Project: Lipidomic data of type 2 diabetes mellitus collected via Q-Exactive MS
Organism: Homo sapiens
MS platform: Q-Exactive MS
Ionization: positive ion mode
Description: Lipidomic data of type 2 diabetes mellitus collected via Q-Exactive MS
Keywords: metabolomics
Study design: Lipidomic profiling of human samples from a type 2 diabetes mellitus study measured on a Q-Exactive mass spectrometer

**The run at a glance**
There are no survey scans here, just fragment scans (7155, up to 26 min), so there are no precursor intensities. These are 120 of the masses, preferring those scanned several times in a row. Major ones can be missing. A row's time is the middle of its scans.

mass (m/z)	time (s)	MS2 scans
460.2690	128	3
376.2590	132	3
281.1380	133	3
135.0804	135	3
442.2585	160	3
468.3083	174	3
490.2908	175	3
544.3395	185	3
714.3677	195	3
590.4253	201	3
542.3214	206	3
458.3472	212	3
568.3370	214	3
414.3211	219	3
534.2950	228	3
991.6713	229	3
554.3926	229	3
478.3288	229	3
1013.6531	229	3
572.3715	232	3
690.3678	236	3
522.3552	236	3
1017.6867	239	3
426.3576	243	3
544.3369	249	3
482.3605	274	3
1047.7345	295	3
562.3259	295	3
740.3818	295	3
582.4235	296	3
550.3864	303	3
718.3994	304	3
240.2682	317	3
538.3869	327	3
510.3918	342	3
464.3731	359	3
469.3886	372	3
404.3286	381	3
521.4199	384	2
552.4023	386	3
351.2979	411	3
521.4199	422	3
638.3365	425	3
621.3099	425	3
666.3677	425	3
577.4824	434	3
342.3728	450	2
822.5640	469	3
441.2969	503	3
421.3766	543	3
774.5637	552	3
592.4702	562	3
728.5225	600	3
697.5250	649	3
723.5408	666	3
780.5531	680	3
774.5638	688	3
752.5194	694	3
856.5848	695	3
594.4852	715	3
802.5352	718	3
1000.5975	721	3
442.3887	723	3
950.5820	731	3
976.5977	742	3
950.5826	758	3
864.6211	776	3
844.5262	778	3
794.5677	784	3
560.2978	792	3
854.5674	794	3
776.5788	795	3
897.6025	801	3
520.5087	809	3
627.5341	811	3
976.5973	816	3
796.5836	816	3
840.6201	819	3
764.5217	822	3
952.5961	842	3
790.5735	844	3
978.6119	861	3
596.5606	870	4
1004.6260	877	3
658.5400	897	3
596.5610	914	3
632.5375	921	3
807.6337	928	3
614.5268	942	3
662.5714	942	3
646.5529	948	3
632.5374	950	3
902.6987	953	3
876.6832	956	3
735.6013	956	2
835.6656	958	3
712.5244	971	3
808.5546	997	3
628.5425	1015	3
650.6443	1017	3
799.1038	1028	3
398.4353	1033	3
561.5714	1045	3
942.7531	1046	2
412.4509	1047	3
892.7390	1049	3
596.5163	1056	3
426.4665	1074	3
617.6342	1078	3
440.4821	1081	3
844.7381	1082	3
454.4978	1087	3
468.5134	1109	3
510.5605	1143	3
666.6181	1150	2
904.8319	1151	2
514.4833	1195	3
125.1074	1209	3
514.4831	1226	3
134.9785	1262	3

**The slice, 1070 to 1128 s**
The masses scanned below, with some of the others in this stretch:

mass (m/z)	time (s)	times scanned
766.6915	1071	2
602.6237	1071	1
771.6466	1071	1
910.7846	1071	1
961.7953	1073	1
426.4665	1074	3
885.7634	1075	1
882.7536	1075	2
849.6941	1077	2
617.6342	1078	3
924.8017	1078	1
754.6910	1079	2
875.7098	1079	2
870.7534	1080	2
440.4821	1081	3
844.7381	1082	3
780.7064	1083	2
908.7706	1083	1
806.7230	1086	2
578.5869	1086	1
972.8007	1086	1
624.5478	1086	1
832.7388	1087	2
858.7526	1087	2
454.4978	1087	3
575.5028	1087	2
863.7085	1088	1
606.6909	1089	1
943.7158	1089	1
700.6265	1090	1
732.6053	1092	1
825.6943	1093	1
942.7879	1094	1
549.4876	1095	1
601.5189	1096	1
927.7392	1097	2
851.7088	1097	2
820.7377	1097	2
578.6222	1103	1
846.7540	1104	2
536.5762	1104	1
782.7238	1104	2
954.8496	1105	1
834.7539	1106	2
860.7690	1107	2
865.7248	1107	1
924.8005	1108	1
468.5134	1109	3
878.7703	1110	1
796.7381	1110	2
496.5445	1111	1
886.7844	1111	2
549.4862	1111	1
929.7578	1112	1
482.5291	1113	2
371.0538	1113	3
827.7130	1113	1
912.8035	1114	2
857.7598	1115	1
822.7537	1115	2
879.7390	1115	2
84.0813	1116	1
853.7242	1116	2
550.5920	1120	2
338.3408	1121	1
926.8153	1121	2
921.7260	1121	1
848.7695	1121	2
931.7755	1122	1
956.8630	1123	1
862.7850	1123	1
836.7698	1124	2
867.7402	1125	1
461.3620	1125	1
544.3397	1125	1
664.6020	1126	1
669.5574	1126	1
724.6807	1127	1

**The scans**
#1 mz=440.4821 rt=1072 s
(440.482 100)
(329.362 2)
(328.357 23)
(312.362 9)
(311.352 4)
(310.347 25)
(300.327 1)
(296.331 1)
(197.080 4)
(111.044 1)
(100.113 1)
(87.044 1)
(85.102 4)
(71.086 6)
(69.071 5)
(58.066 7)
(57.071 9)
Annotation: The ion is C29H62NO+.
Peak assignments: 57.071: C4H9+; 58.066: C3H8N+; 69.071: C5H9+; 71.086: C5H11+; 85.102: C6H13+; 100.113: C6H14N+; 300.327: C19H42NO+; 310.347: C21H44N+; 440.482: C29H62NO+ precursor

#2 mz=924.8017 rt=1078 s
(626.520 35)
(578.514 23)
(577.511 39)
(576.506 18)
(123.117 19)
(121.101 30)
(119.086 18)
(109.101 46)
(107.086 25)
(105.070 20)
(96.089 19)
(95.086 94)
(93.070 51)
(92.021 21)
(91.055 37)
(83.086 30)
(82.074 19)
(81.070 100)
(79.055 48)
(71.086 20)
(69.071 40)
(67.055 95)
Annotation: The ion is C59H106NO6+.
Peak assignments: 67.055: C5H7+; 69.071: C5H9+; 71.086: C5H11+; 79.055: C6H7+; 81.070: C6H9+; 83.086: C6H11+; 91.055: C7H7+; 93.070: C7H9+; 95.086: C7H11+; 105.070: C8H9+; 107.086: C8H11+; 109.101: C8H13+; 119.086: C9H11+; 121.101: C9H13+; 123.117: C9H15+; 578.514: C36H68NO4+

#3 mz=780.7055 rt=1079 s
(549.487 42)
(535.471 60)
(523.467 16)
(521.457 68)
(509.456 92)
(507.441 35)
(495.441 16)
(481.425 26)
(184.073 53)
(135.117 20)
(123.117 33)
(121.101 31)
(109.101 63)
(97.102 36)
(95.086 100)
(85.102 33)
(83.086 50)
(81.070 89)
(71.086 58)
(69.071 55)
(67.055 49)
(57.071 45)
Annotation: Formula only (level 4): ion C48H94NO6+; adduct uncertain.
Peak assignments: 57.071: C4H9+; 67.055: C5H7+; 69.071: C5H9+; 71.086: C5H11+; 81.070: C6H9+; 83.086: C6H11+; 85.102: C6H13+; 95.086: C7H11+; 97.102: C7H13+; 109.101: C8H13+; 121.101: C9H13+; 123.117: C9H15+; 135.117: C10H15+; 481.425: C30H57O4+; 495.441: C31H59O4+; 507.441: C32H59O4+; 509.456: C32H61O4+; 521.457: C33H61O4+

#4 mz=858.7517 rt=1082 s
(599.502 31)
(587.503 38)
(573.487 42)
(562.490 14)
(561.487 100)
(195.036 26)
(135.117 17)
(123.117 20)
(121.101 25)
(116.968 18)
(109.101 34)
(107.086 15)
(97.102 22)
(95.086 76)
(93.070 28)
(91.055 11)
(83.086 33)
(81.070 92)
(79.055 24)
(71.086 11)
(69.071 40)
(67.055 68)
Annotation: Lipid: TG 51:4 (C54H96O6, [M+NH4]+).
Peak assignments: 67.055: C5H7+; 69.071: C5H9+; 71.086: C5H11+; 79.055: C6H7+; 81.070: C6H9+; 83.086: C6H11+; 91.055: C7H7+; 93.070: C7H9+; 95.086: C7H11+; 97.102: C7H13+; 107.086: C8H11+; 109.101: C8H13+; 121.101: C9H13+; 123.117: C9H15+; 135.117: C10H15+; 561.487: C36H65O4+; 573.487: C37H65O4+

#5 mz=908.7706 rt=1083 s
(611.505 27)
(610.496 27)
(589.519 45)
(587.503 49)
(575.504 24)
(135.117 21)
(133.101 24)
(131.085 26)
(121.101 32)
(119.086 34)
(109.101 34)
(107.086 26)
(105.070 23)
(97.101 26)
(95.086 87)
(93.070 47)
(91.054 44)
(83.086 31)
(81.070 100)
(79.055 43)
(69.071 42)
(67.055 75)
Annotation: Level 3: TG 55:7 | C58H98O6 | [M+NH4]+. Only the total of carbons and double bonds is known.
Peak assignments: 67.055: C5H7+; 69.071: C5H9+; 79.055: C6H7+; 81.070: C6H9+; 83.086: C6H11+; 91.054: C7H7+; 93.070: C7H9+; 95.086: C7H11+; 97.101: C7H13+; 105.070: C8H9+; 107.086: C8H11+; 109.101: C8H13+; 119.086: C9H11+; 121.101: C9H13+; 131.085: C10H11+; 133.101: C10H13+; 135.117: C10H15+; 575.504: C37H67O4+; 589.519: C38H69O4+; 610.496: C40H66O4+•; 611.505: C40H67O4+

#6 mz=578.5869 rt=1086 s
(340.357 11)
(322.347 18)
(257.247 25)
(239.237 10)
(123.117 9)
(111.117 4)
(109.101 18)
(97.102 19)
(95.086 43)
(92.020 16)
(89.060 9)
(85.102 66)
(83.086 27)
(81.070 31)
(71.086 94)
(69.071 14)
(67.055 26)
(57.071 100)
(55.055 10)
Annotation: The ion is C38H76NO2+.
Candidates for C38H75NO2 [M+H]+, with the chance of each: 0.12 N-ethyl-N-octadecanoyloctadecanamide, CCCCCCCCCCCCCCCCCC(=O)N(CC)C(=O)CCCCCCCCCCCCCCCCC; 0.88 not listed
Peak assignments: 55.055: C4H7+; 57.071: C4H9+; 67.055: C5H7+; 69.071: C5H9+; 71.086: C5H11+; 81.070: C6H9+; 83.086: C6H11+; 85.102: C6H13+; 95.086: C7H11+; 97.102: C7H13+; 109.101: C8H13+; 111.117: C8H15+; 123.117: C9H15+; 239.237: C16H31O+; 322.347: C22H44N+; 340.357: C22H46NO+

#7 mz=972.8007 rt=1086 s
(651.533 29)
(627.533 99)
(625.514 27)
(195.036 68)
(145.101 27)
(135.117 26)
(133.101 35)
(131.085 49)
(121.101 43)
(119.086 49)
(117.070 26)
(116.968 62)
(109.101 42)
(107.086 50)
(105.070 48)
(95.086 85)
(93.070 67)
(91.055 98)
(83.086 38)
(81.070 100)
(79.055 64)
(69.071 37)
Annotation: The ion is C63H106NO6+. Class: Glycerolipids.
Peak assignments: 69.071: C5H9+; 79.055: C6H7+; 81.070: C6H9+; 83.086: C6H11+; 91.055: C7H7+; 93.070: C7H9+; 95.086: C7H11+; 105.070: C8H9+; 107.086: C8H11+; 109.101: C8H13+; 117.070: C9H9+; 119.086: C9H11+; 121.101: C9H13+; 131.085: C10H11+; 133.101: C10H13+; 135.117: C10H15+; 145.101: C11H13+

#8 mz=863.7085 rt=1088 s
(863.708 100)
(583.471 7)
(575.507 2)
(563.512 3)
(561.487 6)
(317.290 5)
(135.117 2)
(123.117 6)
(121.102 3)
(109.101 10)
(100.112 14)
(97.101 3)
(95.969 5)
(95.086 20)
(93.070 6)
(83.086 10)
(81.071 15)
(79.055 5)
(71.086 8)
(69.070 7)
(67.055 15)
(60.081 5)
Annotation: Appears at about the same time as scan 4, and the two masses fit one molecule, C54H96O6, as [M+NH4]+ there and [M+Na]+ here. The ion is then C54H96NaO6+.
Peak assignments: 67.055: C5H7+; 69.070: C5H9+; 71.086: C5H11+; 79.055: C6H7+; 81.071: C6H9+; 83.086: C6H11+; 93.070: C7H9+; 95.086: C7H11+; 97.101: C7H13+; 109.101: C8H13+; 121.102: C9H13+; 123.117: C9H15+; 135.117: C10H15+; 561.487: C34H66NaO4+; 583.471: C36H64NaO4+; 863.708: C54H96NaO6+ precursor

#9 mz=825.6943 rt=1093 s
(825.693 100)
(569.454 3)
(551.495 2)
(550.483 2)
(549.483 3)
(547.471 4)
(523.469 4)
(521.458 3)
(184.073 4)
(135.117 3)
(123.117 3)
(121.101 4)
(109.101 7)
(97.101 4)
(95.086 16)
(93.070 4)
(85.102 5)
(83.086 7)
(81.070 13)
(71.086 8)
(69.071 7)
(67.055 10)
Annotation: Likely formula C51H94O6 ([M+Na]+, ion C51H94NaO6+). Class: Glycerolipids.
Peak assignments: 67.055: C5H7+; 69.071: C5H9+; 71.086: C5H11+; 81.070: C6H9+; 83.086: C6H11+; 85.102: C6H13+; 93.070: C7H9+; 95.086: C7H11+; 97.101: C7H13+; 109.101: C8H13+; 121.101: C9H13+; 123.117: C9H15+; 135.117: C10H15+; 521.458: C33H61O4+; 547.471: C33H64NaO4+; 569.454: C35H62NaO4+; 825.693: C51H94NaO6+ precursor

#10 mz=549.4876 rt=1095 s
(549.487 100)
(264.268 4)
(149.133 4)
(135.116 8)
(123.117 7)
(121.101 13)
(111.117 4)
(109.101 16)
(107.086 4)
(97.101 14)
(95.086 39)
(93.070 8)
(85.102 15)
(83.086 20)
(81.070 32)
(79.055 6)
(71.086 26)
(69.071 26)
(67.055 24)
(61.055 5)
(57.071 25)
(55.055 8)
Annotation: The ion is C35H65O4+. Class: Glycerolipids.
Peak assignments: 55.055: C4H7+; 57.071: C4H9+; 67.055: C5H7+; 69.071: C5H9+; 71.086: C5H11+; 79.055: C6H7+; 81.070: C6H9+; 83.086: C6H11+; 85.102: C6H13+; 93.070: C7H9+; 95.086: C7H11+; 97.101: C7H13+; 107.086: C8H11+; 109.101: C8H13+; 111.117: C8H15+; 121.101: C9H13+; 123.117: C9H15+; 135.116: C10H15+; 149.133: C11H17+; 549.487: C35H65O4+ precursor

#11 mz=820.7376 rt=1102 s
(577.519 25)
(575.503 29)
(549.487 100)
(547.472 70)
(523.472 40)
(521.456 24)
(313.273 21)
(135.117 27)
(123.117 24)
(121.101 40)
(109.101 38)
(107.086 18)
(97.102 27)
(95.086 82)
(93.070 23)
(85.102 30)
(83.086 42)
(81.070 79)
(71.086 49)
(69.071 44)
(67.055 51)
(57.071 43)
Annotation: Appears at about the same time as scan 9, and the two masses fit one molecule, C51H94O6, as [M+Na]+ there and [M+NH4]+ here. [M+NH4]+ of TG 48:2, C51H94O6 (rule-based lipid annotation). Sum composition; the individual chains are not resolved.
Peak assignments: 57.071: C4H9+; 67.055: C5H7+; 69.071: C5H9+; 71.086: C5H11+; 81.070: C6H9+; 83.086: C6H11+; 85.102: C6H13+; 93.070: C7H9+; 95.086: C7H11+; 97.102: C7H13+; 107.086: C8H11+; 109.101: C8H13+; 121.101: C9H13+; 123.117: C9H15+; 135.117: C10H15+; 523.472: C33H63O4+; 547.472: C35H63O4+; 577.519: C37H69O4+

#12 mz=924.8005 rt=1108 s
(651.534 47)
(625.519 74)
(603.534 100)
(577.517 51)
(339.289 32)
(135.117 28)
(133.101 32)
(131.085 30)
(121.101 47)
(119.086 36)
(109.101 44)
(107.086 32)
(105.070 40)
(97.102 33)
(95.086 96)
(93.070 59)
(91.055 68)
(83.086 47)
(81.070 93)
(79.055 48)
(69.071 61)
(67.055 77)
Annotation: [M+NH4]+ of TG 56:6, C59H102O6 (rule-based lipid annotation).
Peak assignments: 67.055: C5H7+; 69.071: C5H9+; 79.055: C6H7+; 81.070: C6H9+; 83.086: C6H11+; 91.055: C7H7+; 93.070: C7H9+; 95.086: C7H11+; 97.102: C7H13+; 105.070: C8H9+; 107.086: C8H11+; 109.101: C8H13+; 119.086: C9H11+; 121.101: C9H13+; 131.085: C10H11+; 133.101: C10H13+; 135.117: C10H15+; 625.519: C41H69O4+

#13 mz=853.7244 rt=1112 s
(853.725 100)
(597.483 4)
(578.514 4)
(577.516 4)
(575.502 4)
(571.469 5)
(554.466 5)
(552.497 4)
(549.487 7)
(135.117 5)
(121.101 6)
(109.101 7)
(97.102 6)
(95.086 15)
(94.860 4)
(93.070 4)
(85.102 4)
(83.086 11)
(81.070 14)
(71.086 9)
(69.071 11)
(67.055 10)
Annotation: Tentative composition C53H98NaO6+.
Peak assignments: 67.055: C5H7+; 69.071: C5H9+; 71.086: C5H11+; 81.070: C6H9+; 83.086: C6H11+; 85.102: C6H13+; 93.070: C7H9+; 95.086: C7H11+; 97.102: C7H13+; 109.101: C8H13+; 121.101: C9H13+; 135.117: C10H15+; 549.487: C33H66NaO4+; 575.502: C35H68NaO4+; 577.516: C35H70NaO4+; 853.725: C53H98NaO6+ precursor

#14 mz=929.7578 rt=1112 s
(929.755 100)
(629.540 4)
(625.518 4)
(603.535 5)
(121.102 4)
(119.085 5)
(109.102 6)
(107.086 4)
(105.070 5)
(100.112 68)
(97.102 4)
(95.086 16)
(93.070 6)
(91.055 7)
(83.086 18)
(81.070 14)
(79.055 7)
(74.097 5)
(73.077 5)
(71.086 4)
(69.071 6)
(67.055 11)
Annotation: Comes out with scan 12, and the two masses fit one molecule, C59H102O6, as [M+NH4]+ there and [M+Na]+ here. So this ion is probably C59H102NaO6+.
Peak assignments: 67.055: C5H7+; 69.071: C5H9+; 71.086: C5H11+; 79.055: C6H7+; 81.070: C6H9+; 83.086: C6H11+; 91.055: C7H7+; 93.070: C7H9+; 95.086: C7H11+; 97.102: C7H13+; 105.070: C8H9+; 107.086: C8H11+; 109.102: C8H13+; 119.085: C9H11+; 121.102: C9H13+; 625.518: C39H70NaO4+; 929.755: C59H102NaO6+ precursor

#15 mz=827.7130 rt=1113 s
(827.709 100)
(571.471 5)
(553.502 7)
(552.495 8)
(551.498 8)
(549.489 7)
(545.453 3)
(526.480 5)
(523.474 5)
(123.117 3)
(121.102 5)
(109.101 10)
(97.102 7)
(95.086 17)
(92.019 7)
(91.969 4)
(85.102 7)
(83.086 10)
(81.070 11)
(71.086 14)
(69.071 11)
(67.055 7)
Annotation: Likely formula C51H96O6 ([M+Na]+, ion C51H96NaO6+). Class: Glycerolipids.
Peak assignments: 67.055: C5H7+; 69.071: C5H9+; 71.086: C5H11+; 81.070: C6H9+; 83.086: C6H11+; 85.102: C6H13+; 95.086: C7H11+; 97.102: C7H13+; 109.101: C8H13+; 121.102: C9H13+; 123.117: C9H15+; 523.474: C33H63O4+; 549.489: C35H65O4+; 571.471: C35H64NaO4+; 827.709: C51H96NaO6+ precursor

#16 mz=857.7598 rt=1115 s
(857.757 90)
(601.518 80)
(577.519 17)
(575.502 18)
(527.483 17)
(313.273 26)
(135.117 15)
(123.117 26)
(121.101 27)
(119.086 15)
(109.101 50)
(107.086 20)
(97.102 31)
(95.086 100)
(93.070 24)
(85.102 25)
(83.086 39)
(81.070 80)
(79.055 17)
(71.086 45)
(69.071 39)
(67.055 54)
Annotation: Likely formula C55H100O6 ([M+H]+, ion C55H101O6+).
Peak assignments: 67.055: C5H7+; 69.071: C5H9+; 71.086: C5H11+; 79.055: C6H7+; 81.070: C6H9+; 83.086: C6H11+; 85.102: C6H13+; 93.070: C7H9+; 95.086: C7H11+; 97.102: C7H13+; 107.086: C8H11+; 109.101: C8H13+; 119.086: C9H11+; 121.101: C9H13+; 123.117: C9H15+; 135.117: C10H15+; 527.483: C36H63O2+; 577.519: C37H69O4+; 857.757: C55H101O6+ precursor

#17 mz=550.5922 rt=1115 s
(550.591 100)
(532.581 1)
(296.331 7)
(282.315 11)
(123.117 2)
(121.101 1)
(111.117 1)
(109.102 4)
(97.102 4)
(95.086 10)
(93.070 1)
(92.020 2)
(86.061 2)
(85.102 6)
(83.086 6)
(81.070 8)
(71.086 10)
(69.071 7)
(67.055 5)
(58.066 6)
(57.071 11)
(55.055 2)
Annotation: Tentative composition C37H76NO+.
Candidates for C37H75NO [M+H]+, with the chance of each: 0.15 heptatriacontanamide, CCCCCCCCCCCCCCCCCCCCCCCCCCCCCCCCCCCCC(N)=O; 0.85 not listed
Peak assignments: 55.055: C4H7+; 57.071: C4H9+; 58.066: C3H8N+; 67.055: C5H7+; 69.071: C5H9+; 71.086: C5H11+; 81.070: C6H9+; 83.086: C6H11+; 85.102: C6H13+; 86.061: C4H8NO+; 93.070: C7H9+; 95.086: C7H11+; 97.102: C7H13+; 109.102: C8H13+; 111.117: C8H15+; 121.101: C9H13+; 123.117: C9H15+; 550.591: C37H76NO+ precursor

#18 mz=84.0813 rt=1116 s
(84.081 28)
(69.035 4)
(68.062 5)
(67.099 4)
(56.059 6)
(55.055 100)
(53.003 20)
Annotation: Tentative composition C5H10N+.
Peak assignments: 55.055: C4H7+; 84.081: C5H10N+ precursor

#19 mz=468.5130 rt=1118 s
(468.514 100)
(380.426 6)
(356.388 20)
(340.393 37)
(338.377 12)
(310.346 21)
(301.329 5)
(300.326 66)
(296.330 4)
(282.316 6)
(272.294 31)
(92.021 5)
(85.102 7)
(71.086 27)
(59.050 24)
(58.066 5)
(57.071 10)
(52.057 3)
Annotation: Likely formula C31H66NO ([M]+, ion C31H66NO+).

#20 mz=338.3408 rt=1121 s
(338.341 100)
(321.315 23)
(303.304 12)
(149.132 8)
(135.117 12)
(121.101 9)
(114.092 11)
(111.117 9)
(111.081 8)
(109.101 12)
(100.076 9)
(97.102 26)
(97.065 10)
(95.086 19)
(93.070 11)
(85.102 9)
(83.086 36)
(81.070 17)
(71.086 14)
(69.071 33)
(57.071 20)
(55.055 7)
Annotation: Likely formula C22H43NO ([M+H]+, ion C22H44NO+). Class: Fatty Acyls.
Peak assignments: 55.055: C4H7+; 57.071: C4H9+; 69.071: C5H9+; 71.086: C5H11+; 81.070: C6H9+; 83.086: C6H11+; 85.102: C6H13+; 93.070: C7H9+; 95.086: C7H11+; 97.065: C6H9O+; 97.102: C7H13+; 100.076: C5H10NO+; 109.101: C8H13+; 111.081: C7H11O+; 111.117: C8H15+; 114.092: C6H12NO+; 121.101: C9H13+; 135.117: C10H15+; 149.132: C11H17+; 338.341: C22H44NO+ precursor

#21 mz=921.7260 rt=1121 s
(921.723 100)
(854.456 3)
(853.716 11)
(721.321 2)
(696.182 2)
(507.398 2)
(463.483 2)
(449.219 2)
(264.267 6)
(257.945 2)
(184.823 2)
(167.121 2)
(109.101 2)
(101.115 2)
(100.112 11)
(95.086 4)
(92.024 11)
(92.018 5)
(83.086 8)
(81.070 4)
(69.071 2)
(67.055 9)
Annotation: Low-mass fragments fit 109.101 C8H13+, 100.112 C6H14N+, 95.086 C7H11+, 83.086 C6H11+, 81.070 C6H9+, 67.055 C5H7+.

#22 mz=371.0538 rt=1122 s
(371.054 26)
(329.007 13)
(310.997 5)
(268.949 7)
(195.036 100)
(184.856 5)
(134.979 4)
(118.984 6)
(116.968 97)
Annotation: Reads as metal adduct ion.

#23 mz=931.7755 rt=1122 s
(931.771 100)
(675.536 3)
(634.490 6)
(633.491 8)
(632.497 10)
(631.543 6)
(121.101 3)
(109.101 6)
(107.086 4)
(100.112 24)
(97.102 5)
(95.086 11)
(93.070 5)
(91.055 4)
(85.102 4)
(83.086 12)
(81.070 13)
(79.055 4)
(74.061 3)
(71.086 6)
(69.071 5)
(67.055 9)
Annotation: Tentative composition C59H104NaO6+. Another ion of the same compound would help confirm this.
Peak assignments: 67.055: C5H7+; 69.071: C5H9+; 71.086: C5H11+; 79.055: C6H7+; 81.070: C6H9+; 83.086: C6H11+; 85.102: C6H13+; 91.055: C7H7+; 93.070: C7H9+; 95.086: C7H11+; 97.102: C7H13+; 107.086: C8H11+; 109.101: C8H13+; 121.101: C9H13+; 631.543: C42H72NaO2+; 675.536: C43H72NaO4+; 931.771: C59H104NaO6+ precursor

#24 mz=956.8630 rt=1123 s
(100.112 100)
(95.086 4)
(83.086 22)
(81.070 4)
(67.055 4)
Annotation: Tentative composition C61H114NO6+. This spectrum alone may not be enough to confirm it.
Peak assignments: 67.055: C5H7+; 81.070: C6H9+; 83.086: C6H11+; 95.086: C7H11+

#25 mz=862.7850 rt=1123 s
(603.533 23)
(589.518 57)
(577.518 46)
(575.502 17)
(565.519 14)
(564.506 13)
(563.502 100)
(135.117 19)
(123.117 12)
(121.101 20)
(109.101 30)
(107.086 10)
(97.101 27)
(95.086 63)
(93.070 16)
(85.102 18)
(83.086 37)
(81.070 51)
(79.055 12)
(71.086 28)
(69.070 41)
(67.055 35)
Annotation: Lipid: TG 51:2 (C54H100O6, [M+NH4]+). Only the total of carbons and double bonds is known.
Peak assignments: 67.055: C5H7+; 69.070: C5H9+; 71.086: C5H11+; 79.055: C6H7+; 81.070: C6H9+; 83.086: C6H11+; 85.102: C6H13+; 93.070: C7H9+; 95.086: C7H11+; 97.101: C7H13+; 107.086: C8H11+; 109.101: C8H13+; 121.101: C9H13+; 123.117: C9H15+; 135.117: C10H15+; 565.519: C36H69O4+

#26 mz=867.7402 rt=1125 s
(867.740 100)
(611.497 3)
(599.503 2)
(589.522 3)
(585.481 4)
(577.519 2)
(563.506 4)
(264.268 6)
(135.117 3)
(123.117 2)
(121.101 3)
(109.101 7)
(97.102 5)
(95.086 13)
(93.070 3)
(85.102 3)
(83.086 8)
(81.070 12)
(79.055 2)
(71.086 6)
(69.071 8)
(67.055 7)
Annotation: Comes out with scan 25, and together they fit one molecule, C54H100O6, as [M+NH4]+ there and [M+Na]+ here. So this ion is probably C54H100NaO6+.
Peak assignments: 67.055: C5H7+; 69.071: C5H9+; 71.086: C5H11+; 79.055: C6H7+; 81.070: C6H9+; 83.086: C6H11+; 85.102: C6H13+; 93.070: C7H9+; 95.086: C7H11+; 97.102: C7H13+; 109.101: C8H13+; 121.101: C9H13+; 123.117: C9H15+; 135.117: C10H15+; 563.506: C36H67O4+; 589.522: C38H69O4+; 867.740: C54H100NaO6+ precursor

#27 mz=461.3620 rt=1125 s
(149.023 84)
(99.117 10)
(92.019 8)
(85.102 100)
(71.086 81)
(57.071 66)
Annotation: [M+H]+ of C29H48O4; a weak lead is CC(C)CCCCCCCCOC(=O)c1ccccc1C(=O)OCCCCCCCC(C)C or something close to it. Class: Benzene and substituted derivatives.
Candidates for C29H48O4 [M+H]+, with the chance of each: 0.16 CC(C)CCCCCCCCOC(=O)c1ccccc1C(=O)OCCCCCCCC(C)C; 0.08 1-O-decyl 2-O-undecyl benzene-1,2-dicarboxylate, CCCCCCCCCCCOC(=O)c1ccccc1C(=O)OCCCCCCCCCC; 0.05 CC(C)CCCCCCCCCCOC(=O)c1ccccc1C(=O)OCCCCCC(C)C; 0.04 1-O-decyl 2-O-(9-methyldecyl) benzene-1,2-dicarboxylate, CCCCCCCCCCOC(=O)c1ccccc1C(=O)OCCCCCCCCC(C)C; 0.03 2-O-(8-methylnonyl) 1-O-undecyl benzene-1,2-dicarboxylate, CCCCCCCCCCCOC(=O)c1ccccc1C(=O)OCCCCCCCC(C)C; 0.64 not listed
Peak assignments: 57.071: C4H9+; 71.086: C5H11+; 85.102: C6H13+; 99.117: C7H15+; 149.023: C8H5O3+

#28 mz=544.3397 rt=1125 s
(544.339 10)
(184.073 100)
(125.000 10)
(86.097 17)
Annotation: Likely formula C28H50NO7P ([M+H]+, ion C28H51NO7P+). Class: Glycerophospholipids.
Peak assignments: 86.097: C5H12N+; 125.000: C2H6O4P+; 184.073: C5H15NO4P+; 544.339: C28H51NO7P+ precursor

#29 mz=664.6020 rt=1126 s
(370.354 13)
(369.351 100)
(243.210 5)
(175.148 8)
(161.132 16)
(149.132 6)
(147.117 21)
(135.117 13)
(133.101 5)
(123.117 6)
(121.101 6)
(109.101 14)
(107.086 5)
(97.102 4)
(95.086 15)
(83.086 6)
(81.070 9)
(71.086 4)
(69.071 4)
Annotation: Fragments are those of a cholesteryl ester. Mass fits CE 18:3, C45H74O2, as [M+NH4]+.
Peak assignments: 69.071: C5H9+; 71.086: C5H11+; 81.070: C6H9+; 83.086: C6H11+; 95.086: C7H11+; 97.102: C7H13+; 107.086: C8H11+; 109.101: C8H13+; 121.101: C9H13+; 123.117: C9H15+; 133.101: C10H13+; 135.117: C10H15+; 147.117: C11H15+; 149.132: C11H17+; 161.132: C12H17+; 175.148: C13H19+

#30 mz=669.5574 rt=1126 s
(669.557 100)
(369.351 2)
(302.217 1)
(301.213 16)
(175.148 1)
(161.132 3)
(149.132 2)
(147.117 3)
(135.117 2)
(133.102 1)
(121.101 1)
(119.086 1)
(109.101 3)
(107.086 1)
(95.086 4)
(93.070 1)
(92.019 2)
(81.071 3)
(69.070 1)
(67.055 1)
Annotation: Appears at about the same time as scan 29, and the two masses fit one molecule, C45H74O2, as [M+NH4]+ there and [M+Na]+ here. So this ion is probably C45H74NaO2+.
Peak assignments: 67.055: C5H7+; 69.070: C5H9+; 81.071: C6H9+; 93.070: C7H9+; 95.086: C7H11+; 107.086: C8H11+; 109.101: C8H13+; 119.086: C9H11+; 121.101: C9H13+; 133.102: C10H13+; 135.117: C10H15+; 147.117: C11H15+; 149.132: C11H17+; 161.132: C12H17+; 175.148: C13H19+; 369.351: C27H45+; 669.557: C45H74NaO2+ precursor

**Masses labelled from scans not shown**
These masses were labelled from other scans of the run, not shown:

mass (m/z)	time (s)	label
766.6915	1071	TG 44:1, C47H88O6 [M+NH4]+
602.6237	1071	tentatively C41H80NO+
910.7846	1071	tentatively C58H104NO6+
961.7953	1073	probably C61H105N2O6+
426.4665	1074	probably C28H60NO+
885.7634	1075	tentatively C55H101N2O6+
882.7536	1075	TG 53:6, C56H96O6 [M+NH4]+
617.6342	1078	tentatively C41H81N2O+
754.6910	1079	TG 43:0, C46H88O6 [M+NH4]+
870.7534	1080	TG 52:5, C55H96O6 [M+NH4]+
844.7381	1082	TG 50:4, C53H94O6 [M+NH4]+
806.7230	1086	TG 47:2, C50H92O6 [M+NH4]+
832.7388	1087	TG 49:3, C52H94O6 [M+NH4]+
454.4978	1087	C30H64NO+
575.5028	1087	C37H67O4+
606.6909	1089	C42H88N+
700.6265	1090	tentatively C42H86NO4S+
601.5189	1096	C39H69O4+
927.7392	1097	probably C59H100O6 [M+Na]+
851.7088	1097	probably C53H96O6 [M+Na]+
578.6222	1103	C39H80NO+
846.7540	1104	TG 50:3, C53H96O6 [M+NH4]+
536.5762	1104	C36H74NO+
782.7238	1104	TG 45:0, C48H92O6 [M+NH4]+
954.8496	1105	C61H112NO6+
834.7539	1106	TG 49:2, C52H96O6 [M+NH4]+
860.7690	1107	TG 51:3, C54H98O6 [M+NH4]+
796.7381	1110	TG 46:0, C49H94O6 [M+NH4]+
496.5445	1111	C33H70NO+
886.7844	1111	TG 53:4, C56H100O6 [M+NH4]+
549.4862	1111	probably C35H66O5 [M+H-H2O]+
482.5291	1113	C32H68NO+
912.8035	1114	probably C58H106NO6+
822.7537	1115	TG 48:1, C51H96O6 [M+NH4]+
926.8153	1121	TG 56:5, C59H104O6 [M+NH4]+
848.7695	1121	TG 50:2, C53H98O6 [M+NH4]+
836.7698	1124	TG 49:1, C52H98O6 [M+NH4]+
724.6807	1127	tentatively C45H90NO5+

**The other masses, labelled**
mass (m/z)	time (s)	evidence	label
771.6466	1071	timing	probably [M+Na]+ of the molecule that gives 766.6915 (TG 44:1)
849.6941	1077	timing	probably [M+Na]+ of the molecule that gives 844.7381 (TG 50:4)
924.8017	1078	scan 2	C59H106NO6+
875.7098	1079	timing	probably [M+Na]+ of the molecule that gives 870.7534 (TG 52:5)
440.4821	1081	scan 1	C29H62NO+
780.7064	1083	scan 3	C48H94NO6+
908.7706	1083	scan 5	TG 55:7, C58H98O6 [M+NH4]+
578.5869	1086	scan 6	C38H76NO2+
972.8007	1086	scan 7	C63H106NO6+
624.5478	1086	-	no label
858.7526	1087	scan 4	TG 51:4, C54H96O6 [M+NH4]+
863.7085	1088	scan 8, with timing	probably [M+Na]+ of the molecule that gives 858.7526 (TG 51:4)
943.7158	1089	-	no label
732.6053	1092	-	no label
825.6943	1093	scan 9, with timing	probably [M+Na]+ of the molecule that gives 820.7377 (TG 48:2)
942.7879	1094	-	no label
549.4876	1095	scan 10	C35H65O4+
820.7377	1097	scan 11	TG 48:2, C51H94O6 [M+NH4]+
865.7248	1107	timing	probably [M+Na]+ of the molecule that gives 860.7690 (TG 51:3)
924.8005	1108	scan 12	TG 56:6, C59H102O6 [M+NH4]+
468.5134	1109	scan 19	probably C31H66NO [M]+
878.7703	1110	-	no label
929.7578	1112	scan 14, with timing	probably [M+Na]+ of the molecule that gives 924.8005 (TG 56:6)
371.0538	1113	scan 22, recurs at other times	probably a metal adduct ion (perhaps background, or a peak's tail)
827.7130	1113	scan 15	probably C51H96O6 [M+Na]+
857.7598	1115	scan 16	probably C55H100O6 [M+H]+
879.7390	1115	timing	probably [M+Na]+ of the molecule that gives 857.7598 (C55H100O6)
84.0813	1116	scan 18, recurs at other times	tentatively C5H10N+ (perhaps background, or a peak's tail)
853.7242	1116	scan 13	tentatively C53H98NaO6+
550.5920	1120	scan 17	tentatively C37H76NO+
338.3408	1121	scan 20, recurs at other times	probably C22H43NO [M+H]+ (perhaps background, or a peak's tail)
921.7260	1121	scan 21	no label
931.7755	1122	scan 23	tentatively C59H104NaO6+
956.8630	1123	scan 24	tentatively C61H114NO6+
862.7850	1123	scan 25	TG 51:2, C54H100O6 [M+NH4]+
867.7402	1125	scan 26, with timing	probably [M+Na]+ of the molecule that gives 862.7850 (TG 51:2)
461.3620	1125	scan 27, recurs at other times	tentatively CC(C)CCCCCCCCOC(=O)c1ccccc1C(=O)OCCCCCCCC(C)C or an isomer, C29H48O4 [M+H]+, usually a lab contaminant (perhaps background, or a peak's tail)
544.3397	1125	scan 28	probably C28H50NO7P [M+H]+
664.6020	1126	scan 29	CE 18:3, C45H74O2 [M+NH4]+
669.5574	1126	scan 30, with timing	probably [M+Na]+ of the molecule that gives 664.6020 (CE 18:3)

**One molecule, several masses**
- At 1071 s, 2 masses probably come from one molecule, TG 44:1 (C47H88O6): 766.6915 [M+NH4]+ and 771.6466 [M+Na]+.
- At 1080 s, 2 masses probably come from one molecule, TG 52:5 (C55H96O6): 870.7534 [M+NH4]+ and 875.7098 [M+Na]+.
- At 1082 s, 2 masses probably come from one molecule, TG 50:4 (C53H94O6): 844.7381 [M+NH4]+ and 849.6941 [M+Na]+.
- At 1087 s, 2 masses probably come from one molecule, TG 51:4 (C54H96O6): 858.7526 [M+NH4]+ and 863.7085 [M+Na]+.
- At 1097 s, 2 masses probably come from one molecule, TG 48:2 (C51H94O6): 820.7377 [M+NH4]+ and 825.6943 [M+Na]+.
- At 1107 s, 2 masses probably come from one molecule, TG 51:3 (C54H98O6): 860.7690 [M+NH4]+ and 865.7248 [M+Na]+.
- At 1108 s, 2 masses probably come from one molecule, TG 56:6 (C59H102O6): 924.8005 [M+NH4]+ and 929.7578 [M+Na]+.
- At 1115 s, 2 masses probably come from one molecule, C55H100O6: 857.7598 [M+H]+ and 879.7390 [M+Na]+.
- At 1123 s, 2 masses probably come from one molecule, TG 51:2 (C54H100O6): 862.7850 [M+NH4]+ and 867.7402 [M+Na]+.
- At 1126 s, 2 masses probably come from one molecule, CE 18:3 (C45H74O2): 664.6020 [M+NH4]+ and 669.5574 [M+Na]+.